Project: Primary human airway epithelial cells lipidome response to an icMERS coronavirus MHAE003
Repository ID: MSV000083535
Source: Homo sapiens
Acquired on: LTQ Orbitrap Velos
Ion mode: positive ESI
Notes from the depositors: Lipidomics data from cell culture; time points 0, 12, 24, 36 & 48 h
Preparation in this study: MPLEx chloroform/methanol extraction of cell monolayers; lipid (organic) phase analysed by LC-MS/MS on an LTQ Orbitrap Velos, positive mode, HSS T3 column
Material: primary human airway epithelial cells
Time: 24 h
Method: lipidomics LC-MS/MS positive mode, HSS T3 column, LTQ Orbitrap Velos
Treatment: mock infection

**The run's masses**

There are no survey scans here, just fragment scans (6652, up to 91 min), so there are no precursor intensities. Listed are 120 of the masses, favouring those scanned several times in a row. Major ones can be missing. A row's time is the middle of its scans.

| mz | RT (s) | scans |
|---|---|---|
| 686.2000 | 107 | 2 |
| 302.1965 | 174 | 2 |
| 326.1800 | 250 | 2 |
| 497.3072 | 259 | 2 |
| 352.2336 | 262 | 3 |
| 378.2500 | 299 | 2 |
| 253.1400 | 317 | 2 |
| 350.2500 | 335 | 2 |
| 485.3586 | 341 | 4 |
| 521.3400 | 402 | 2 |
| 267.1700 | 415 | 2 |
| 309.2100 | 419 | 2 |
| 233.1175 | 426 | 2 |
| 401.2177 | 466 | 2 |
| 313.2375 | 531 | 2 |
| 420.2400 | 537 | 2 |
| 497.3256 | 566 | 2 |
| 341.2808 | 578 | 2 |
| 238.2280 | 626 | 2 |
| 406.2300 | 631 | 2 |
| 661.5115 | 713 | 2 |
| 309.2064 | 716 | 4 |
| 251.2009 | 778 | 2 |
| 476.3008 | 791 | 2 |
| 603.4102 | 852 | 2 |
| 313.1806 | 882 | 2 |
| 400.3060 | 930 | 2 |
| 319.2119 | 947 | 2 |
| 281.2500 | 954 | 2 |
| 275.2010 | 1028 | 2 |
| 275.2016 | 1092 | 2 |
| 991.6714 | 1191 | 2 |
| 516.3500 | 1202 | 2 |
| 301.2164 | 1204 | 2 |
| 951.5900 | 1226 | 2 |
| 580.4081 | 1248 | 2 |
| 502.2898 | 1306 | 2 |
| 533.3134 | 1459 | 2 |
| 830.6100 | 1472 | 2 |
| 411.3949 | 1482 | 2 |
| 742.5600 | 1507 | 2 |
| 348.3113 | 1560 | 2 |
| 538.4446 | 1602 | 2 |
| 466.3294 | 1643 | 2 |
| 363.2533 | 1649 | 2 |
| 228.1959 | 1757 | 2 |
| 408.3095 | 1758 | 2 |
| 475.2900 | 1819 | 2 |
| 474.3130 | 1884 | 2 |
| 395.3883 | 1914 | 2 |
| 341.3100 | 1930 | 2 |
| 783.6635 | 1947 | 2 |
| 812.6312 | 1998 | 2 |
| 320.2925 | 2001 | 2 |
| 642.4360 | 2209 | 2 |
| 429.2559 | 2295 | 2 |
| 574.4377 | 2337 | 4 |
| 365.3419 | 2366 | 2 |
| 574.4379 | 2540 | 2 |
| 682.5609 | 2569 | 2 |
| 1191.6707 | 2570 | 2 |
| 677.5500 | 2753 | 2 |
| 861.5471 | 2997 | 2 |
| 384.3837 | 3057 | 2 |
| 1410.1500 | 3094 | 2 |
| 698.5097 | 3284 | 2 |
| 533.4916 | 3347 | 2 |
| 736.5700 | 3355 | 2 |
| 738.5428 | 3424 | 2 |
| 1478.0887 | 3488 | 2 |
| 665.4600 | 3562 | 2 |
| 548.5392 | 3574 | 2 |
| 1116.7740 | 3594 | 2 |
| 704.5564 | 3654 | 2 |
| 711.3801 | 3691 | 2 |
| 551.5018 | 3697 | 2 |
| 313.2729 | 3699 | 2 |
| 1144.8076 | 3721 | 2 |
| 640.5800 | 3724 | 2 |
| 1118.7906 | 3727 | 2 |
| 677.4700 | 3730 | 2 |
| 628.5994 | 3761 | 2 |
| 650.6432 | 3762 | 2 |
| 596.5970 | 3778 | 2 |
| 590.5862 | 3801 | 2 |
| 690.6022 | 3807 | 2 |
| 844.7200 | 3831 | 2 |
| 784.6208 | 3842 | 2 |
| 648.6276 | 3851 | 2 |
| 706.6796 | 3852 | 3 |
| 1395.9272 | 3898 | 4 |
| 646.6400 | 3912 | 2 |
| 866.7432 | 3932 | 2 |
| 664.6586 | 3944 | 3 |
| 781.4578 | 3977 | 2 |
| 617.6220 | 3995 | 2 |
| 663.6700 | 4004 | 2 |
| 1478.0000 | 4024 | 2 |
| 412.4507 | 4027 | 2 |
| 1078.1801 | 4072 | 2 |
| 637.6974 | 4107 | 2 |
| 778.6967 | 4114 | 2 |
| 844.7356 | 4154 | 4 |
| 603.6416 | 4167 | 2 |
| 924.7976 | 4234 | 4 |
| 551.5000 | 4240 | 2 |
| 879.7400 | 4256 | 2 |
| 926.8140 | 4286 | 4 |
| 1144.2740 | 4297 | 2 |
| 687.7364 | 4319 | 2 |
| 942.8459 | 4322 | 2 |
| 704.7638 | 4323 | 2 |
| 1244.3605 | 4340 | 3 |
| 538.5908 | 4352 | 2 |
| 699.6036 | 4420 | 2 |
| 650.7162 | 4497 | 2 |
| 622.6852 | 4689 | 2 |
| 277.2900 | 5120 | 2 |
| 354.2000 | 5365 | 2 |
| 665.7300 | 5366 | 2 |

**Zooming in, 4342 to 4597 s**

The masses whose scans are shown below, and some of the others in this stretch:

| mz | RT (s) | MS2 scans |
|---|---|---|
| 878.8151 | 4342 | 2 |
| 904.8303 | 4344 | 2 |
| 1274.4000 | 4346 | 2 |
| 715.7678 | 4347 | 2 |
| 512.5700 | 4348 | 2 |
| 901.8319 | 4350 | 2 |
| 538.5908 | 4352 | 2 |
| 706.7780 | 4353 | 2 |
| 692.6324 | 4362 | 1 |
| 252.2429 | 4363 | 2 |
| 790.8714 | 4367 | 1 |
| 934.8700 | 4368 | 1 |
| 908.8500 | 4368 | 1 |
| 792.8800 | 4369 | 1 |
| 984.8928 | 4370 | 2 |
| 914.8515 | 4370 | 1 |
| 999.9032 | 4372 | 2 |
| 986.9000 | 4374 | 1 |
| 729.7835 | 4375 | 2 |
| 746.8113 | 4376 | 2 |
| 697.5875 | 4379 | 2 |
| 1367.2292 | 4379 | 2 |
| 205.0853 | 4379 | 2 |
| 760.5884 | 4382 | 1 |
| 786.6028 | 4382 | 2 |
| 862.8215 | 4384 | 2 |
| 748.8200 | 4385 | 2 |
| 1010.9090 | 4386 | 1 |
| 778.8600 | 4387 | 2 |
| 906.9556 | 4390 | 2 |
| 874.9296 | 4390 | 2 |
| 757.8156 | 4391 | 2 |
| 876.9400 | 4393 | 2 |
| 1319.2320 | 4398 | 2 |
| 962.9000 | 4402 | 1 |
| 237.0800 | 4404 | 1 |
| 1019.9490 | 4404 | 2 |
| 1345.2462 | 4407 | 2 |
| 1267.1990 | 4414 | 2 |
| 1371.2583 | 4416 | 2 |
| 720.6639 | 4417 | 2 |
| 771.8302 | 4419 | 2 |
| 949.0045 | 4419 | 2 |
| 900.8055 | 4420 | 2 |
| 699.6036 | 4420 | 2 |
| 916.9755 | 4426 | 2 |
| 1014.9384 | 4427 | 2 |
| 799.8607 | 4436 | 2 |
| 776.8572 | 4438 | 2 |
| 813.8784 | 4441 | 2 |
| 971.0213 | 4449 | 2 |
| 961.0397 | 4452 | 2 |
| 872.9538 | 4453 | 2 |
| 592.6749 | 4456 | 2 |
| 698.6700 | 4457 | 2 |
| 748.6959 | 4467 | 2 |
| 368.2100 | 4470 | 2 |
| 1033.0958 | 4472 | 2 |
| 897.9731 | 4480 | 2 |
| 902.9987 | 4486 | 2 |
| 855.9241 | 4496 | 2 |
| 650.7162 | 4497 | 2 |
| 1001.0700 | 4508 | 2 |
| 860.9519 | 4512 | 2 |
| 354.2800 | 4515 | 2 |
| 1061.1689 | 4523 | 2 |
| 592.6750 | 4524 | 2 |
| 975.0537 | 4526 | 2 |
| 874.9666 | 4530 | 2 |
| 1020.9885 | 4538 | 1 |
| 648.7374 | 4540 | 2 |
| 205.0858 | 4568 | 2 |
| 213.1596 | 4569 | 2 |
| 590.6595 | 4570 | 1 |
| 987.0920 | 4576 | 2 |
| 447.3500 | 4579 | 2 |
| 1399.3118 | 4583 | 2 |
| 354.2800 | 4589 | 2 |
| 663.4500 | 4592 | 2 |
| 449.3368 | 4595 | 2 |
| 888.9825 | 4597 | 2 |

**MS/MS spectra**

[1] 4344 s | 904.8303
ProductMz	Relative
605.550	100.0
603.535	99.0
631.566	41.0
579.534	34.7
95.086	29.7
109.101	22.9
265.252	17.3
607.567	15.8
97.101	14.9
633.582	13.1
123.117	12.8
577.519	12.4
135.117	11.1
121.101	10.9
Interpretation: triacylglycerol; TG 54:2; C57H106O6; [M+NH4]+. Sum composition; the individual chains are not resolved.
Peak formulas, by exact mass:
  633.582 C41H77O4+
  631.566 C41H75O4+
  607.567 C39H75O4+
  605.550 C39H73O4+
  603.535 C39H71O4+
  579.534 C37H71O4+
  577.519 C37H69O4+
  265.252 C18H33O+
  135.117 C10H15+
  123.117 C9H15+
  121.101 C9H13+
  109.101 C8H13+
  97.101 C7H13+
  95.086 C7H11+

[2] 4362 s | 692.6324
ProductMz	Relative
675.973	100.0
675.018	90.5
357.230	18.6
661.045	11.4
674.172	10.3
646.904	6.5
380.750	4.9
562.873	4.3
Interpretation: Ion formula C47H82NO2+; adduct and structure open. This scan alone may not settle the call.

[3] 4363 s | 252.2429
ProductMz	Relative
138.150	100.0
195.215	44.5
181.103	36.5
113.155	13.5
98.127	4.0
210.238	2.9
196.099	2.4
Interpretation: Ion formula C15H30N3+; adduct and structure open. This scan alone may not settle the call. Much of the strong signal is not assigned to this ion.

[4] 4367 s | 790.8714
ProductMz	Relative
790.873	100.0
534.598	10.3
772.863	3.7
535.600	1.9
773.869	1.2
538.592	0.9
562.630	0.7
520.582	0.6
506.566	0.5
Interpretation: Tentatively N,N-dioctadecyloctadecan-1-amine oxide, CCCCCCCCCCCCCCCCCC[N+]([O-])(CCCCCCCCCCCCCCCCCC)CCCCCCCCCCCCCCCCCC or a related isomer (C54H111NO, [M+H]+). Estimated probability 0.60.
Peak formulas, by exact mass:
  790.873 C54H112NO+ (precursor)
  772.863 C54H110N+ loss of H2O
  562.630 C39H80N+
  538.592 C36H76NO+
  534.598 C37H76N+
  520.582 C36H74N+
  506.566 C35H72N+

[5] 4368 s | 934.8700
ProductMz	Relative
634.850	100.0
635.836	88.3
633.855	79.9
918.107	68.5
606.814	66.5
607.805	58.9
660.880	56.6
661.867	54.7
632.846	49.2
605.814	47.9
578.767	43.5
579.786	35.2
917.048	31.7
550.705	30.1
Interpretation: Tentative composition C59H114NO6+. What was isolated is the M+2 isotope of that ion.

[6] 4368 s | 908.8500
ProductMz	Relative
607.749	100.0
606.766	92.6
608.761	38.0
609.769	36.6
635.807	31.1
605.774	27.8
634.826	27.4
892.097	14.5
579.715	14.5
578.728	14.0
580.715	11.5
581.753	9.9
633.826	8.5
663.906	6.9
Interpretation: Tentative composition C57H112NO6+. What was isolated is the M+2 isotope of that ion.

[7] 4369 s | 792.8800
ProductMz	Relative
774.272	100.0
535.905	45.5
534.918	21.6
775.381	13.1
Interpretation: Tentative composition C54H112NO+. What was isolated is the M+2 isotope of that ion.

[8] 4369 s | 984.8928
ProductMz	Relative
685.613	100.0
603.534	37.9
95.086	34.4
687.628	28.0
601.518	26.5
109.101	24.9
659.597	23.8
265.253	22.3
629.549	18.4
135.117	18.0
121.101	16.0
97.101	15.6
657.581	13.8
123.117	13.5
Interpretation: triacylglycerol; TG 60:4; C63H114O6; [M+NH4]+. Sum composition; the individual chains are not resolved.
Peak formulas, by exact mass:
  687.628 C45H83O4+
  685.613 C45H81O4+
  659.597 C43H79O4+
  657.581 C43H77O4+
  629.549 C41H73O4+
  603.534 C39H71O4+
  601.518 C39H69O4+
  265.253 C18H33O+
  135.117 C10H15+
  123.117 C9H15+
  121.101 C9H13+
  109.101 C8H13+
  97.101 C7H13+
  95.086 C7H11+

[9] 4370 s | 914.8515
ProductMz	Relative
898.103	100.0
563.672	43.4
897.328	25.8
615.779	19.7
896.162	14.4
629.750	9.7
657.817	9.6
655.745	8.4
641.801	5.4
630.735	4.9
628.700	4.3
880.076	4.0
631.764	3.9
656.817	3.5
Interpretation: Tentative composition C59H112NO5+. This scan alone may not settle the call.

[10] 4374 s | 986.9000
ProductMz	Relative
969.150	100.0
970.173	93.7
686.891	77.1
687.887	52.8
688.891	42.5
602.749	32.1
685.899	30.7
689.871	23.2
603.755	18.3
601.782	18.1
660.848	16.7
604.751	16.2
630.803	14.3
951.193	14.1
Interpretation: Tentative composition C63H118NO6+. What was isolated is the M+2 isotope of that ion.

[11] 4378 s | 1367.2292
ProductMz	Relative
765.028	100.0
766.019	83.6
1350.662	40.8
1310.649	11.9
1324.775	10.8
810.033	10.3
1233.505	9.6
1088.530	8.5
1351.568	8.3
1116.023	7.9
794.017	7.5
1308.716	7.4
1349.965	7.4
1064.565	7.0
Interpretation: Ion formula C94H160NO4+; adduct and structure open. Another ion of the same compound would help confirm this. Much of the strong signal is not assigned to this ion.

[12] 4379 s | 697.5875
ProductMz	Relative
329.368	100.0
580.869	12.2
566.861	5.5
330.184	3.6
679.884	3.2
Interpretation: Ion formula C47H78NaO2+; adduct and structure open. This scan alone may not settle the call. Much of the strong signal is not assigned to this ion.

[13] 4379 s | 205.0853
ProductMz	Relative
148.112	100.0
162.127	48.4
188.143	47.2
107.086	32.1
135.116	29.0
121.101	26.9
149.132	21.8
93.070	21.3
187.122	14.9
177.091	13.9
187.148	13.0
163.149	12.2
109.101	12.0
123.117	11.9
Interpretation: Tentative composition C12H13O3+. This scan alone may not settle the call.

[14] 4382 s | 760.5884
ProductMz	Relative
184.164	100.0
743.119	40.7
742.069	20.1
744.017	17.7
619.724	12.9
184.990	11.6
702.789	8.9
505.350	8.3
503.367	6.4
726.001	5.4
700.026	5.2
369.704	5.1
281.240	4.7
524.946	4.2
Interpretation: Tentative composition C42H83NO8P+. This scan alone may not settle the call. Much of the strong signal is not assigned to this ion.

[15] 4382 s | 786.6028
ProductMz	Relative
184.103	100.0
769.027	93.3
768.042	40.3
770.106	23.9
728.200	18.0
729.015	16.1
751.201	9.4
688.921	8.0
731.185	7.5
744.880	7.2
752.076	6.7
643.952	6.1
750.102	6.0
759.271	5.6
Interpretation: Ion formula C44H85NO8P+; adduct and structure open. This scan alone may not settle the call.

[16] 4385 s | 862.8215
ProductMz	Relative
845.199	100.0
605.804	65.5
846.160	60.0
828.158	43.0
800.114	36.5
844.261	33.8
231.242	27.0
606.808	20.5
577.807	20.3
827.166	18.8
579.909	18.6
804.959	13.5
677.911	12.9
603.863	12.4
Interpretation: Tentative composition C55H108NO5+. This scan alone may not settle the call.

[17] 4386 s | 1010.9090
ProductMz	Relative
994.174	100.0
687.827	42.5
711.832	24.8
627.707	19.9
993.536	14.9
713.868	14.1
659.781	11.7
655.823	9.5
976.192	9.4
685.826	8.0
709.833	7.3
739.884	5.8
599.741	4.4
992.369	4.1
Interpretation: Tentative composition C65H120NO6+.

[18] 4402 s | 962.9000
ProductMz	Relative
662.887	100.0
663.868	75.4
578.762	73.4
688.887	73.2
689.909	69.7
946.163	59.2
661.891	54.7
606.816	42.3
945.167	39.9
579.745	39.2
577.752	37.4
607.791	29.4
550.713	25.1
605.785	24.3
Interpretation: Tentative composition C61H118NO6+. What was isolated is the M+2 isotope of that ion.

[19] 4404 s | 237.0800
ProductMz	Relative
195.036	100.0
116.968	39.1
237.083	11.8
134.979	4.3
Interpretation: Reads as inorganic or metal-containing ion. Estimated probability 0.93.

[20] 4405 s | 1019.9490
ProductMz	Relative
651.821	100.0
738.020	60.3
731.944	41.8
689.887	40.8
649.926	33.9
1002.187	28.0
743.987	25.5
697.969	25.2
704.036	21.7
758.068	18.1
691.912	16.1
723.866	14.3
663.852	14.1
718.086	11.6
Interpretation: Tentative composition C72H123O2+. This scan alone may not settle the call. Much of the strong signal is not assigned to this ion.

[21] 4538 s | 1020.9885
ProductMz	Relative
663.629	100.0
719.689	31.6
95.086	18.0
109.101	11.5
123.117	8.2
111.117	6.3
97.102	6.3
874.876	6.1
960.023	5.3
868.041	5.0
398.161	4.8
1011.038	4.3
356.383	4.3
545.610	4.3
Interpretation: triacylglycerol; TG 62:0; C65H126O6; [M+NH4]+.
Peak formulas, by exact mass:
  719.689 C47H91O4+
  663.629 C43H83O4+
  123.117 C9H15+
  111.117 C8H15+
  109.101 C8H13+
  97.102 C7H13+
  95.086 C7H11+

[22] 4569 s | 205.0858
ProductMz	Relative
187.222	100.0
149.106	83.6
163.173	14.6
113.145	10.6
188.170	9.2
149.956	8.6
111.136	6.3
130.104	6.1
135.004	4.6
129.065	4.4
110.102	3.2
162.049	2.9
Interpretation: Tentative composition C12H13O3+. This scan alone may not settle the call. Much of the strong signal is not assigned to this ion.

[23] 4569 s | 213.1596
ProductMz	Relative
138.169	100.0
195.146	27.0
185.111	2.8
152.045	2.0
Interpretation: Tentative composition C11H21N2O2+. Much of the strong signal is not assigned to this ion.

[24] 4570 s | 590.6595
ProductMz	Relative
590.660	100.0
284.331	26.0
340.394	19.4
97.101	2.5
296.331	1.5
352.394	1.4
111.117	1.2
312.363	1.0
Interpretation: Ion formula C41H84N+; adduct and structure open. Estimated probability 0.94. Class: Organonitrogen compounds.
Possible structures for C41H84N [M]+ (probability):
  [(Z)-docos-13-enyl]-heptadecyl-dimethylazanium, CCCCCCCCC=CCCCCCCCCCCCC[N+](C)(C)CCCCCCCCCCCCCCCCC, p=0.20
  none of these, p=0.80
Peak formulas, by exact mass:
  590.660 C41H84N+ (precursor)
  352.394 C24H50N+
  340.394 C23H50N+
  296.331 C20H42N+
  284.331 C19H42N+
  111.117 C8H15+
  97.101 C7H13+

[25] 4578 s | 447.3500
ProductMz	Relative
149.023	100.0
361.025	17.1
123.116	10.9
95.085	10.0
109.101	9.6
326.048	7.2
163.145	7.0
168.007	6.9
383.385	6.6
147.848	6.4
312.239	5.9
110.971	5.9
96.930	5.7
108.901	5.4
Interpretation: Tentative composition C28H47O4+. This scan alone may not settle the call. Estimated probability 0.69.
Peak formulas, by exact mass:
  149.023 C8H5O3+
  123.116 C9H15+
  109.101 C8H13+
  95.085 C7H11+

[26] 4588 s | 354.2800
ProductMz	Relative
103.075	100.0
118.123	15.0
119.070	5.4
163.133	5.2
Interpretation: Low-mass fragments fit 163.133 C8H19O3+, 119.070 C5H11O3+, 118.123 C6H16NO+.

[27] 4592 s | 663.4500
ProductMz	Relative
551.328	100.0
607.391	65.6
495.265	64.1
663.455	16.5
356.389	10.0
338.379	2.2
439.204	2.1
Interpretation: [M+H]+ of C42H63O4P; best candidate, uncertain: Tris(2,4-di-tert-butylphenyl)phosphate, CC(C)(C)c1ccc(OP(=O)(Oc2ccc(C(C)(C)C)cc2C(C)(C)C)Oc2ccc(C(C)(C)C)cc2C(C)(C)C)c(C(C)(C)C)c1. Estimated probability 0.65.
Possible structures for C42H63O4P [M+H]+ (probability):
  Tris(2,4-di-tert-butylphenyl)phosphate, CC(C)(C)c1ccc(OP(=O)(Oc2ccc(C(C)(C)C)cc2C(C)(C)C)Oc2ccc(C(C)(C)C)cc2C(C)(C)C)c(C(C)(C)C)c1, p=0.65
  none of these, p=0.35
Peak formulas, by exact mass:
  663.455 C42H64O4P+ (precursor)
  607.391 C38H56O4P+ loss of C4H8
  551.328 C34H48O4P+
  495.265 C30H40O4P+

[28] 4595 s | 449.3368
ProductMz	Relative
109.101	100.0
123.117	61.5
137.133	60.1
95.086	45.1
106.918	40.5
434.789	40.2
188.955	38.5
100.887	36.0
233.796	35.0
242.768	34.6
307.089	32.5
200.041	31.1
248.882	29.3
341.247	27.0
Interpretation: Tentative composition C26H45N2O4+.

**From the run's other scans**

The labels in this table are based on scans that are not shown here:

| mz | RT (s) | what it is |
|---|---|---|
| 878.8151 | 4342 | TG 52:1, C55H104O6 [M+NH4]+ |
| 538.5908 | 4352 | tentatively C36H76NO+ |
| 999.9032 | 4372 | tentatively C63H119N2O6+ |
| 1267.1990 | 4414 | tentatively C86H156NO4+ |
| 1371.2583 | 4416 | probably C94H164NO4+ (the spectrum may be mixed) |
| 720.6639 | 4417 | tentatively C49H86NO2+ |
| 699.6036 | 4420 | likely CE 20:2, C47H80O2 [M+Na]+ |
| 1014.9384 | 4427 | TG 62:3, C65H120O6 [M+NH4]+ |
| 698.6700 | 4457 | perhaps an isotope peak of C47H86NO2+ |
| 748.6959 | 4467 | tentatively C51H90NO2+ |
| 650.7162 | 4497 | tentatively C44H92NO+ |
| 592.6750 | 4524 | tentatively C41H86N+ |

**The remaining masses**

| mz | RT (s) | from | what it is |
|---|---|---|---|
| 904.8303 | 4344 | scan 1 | TG 54:2, C57H106O6 [M+NH4]+ |
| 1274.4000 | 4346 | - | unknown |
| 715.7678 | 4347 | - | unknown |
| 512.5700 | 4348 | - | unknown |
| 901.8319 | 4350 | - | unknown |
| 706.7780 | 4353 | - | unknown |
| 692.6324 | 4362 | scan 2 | probably C47H82NO2+ |
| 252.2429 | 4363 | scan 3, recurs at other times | probably C15H30N3+ (the spectrum may be mixed) (perhaps background, or a peak's tail) |
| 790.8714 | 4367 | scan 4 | tentatively N,N-dioctadecyloctadecan-1-amine oxide or an isomer, C54H111NO [M+H]+, usually a lab contaminant |
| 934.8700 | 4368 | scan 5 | perhaps an isotope peak of C59H114NO6+ |
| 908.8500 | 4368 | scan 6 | perhaps an isotope peak of C57H112NO6+ |
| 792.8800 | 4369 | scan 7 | perhaps an isotope peak of C54H112NO+ |
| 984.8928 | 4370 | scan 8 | TG 60:4, C63H114O6 [M+NH4]+ |
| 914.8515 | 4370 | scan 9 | tentatively C59H112NO5+ |
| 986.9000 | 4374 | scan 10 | perhaps an isotope peak of C63H118NO6+ |
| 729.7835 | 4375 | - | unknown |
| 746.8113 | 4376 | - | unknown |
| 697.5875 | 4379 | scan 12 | probably C47H78NaO2+ (the spectrum may be mixed) |
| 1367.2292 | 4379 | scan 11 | probably C94H160NO4+ (the spectrum may be mixed) |
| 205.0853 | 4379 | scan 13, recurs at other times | tentatively C12H13O3+ (perhaps background, or a peak's tail) |
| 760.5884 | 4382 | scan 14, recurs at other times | tentatively C42H83NO8P+ (the spectrum may be mixed) (perhaps background, or a peak's tail) |
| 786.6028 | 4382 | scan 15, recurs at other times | probably C44H85NO8P+ (perhaps background, or a peak's tail) |
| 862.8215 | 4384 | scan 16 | tentatively C55H108NO5+ |
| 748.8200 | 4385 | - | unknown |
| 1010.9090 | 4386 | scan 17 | tentatively C65H120NO6+ |
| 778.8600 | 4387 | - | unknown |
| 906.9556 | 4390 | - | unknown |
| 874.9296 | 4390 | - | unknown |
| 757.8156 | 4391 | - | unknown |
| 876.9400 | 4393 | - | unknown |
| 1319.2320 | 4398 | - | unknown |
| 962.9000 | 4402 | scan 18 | perhaps an isotope peak of C61H118NO6+ |
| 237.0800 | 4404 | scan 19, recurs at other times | probably an inorganic or metal-containing ion (perhaps background, or a peak's tail) |
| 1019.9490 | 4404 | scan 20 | tentatively C72H123O2+ (the spectrum may be mixed) |
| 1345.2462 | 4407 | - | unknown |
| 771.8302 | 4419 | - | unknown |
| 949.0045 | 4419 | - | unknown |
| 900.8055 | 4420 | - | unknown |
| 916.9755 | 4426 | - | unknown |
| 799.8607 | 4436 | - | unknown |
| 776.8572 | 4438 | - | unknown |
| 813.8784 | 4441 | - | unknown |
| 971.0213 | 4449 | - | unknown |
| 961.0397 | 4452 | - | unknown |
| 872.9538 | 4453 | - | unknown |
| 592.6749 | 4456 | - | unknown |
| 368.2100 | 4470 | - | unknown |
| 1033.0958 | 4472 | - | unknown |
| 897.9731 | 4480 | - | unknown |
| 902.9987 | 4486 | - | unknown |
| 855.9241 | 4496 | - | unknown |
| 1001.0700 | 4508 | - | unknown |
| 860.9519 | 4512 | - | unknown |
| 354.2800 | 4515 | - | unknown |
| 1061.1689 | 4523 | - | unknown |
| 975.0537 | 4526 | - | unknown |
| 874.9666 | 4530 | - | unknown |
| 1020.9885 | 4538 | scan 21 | TG 62:0, C65H126O6 [M+NH4]+ |
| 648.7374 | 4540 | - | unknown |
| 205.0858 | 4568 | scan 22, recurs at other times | tentatively C12H13O3+ (the spectrum may be mixed) (perhaps background, or a peak's tail) |
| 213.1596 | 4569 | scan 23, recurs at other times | tentatively C11H21N2O2+ (the spectrum may be mixed) (perhaps background, or a peak's tail) |
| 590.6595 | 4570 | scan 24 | C41H84N+ |
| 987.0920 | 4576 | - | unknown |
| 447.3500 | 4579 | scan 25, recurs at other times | tentatively C28H47O4+ (perhaps background, or a peak's tail) |
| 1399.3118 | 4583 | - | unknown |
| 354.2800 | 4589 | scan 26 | unknown |
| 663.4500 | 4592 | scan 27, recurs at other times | tentatively Tris(2,4-di-tert-butylphenyl)phosphate, C42H63O4P [M+H]+, usually a lab contaminant (perhaps background, or a peak's tail) |
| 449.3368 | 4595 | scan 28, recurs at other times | tentatively C26H45N2O4+ (perhaps background, or a peak's tail) |
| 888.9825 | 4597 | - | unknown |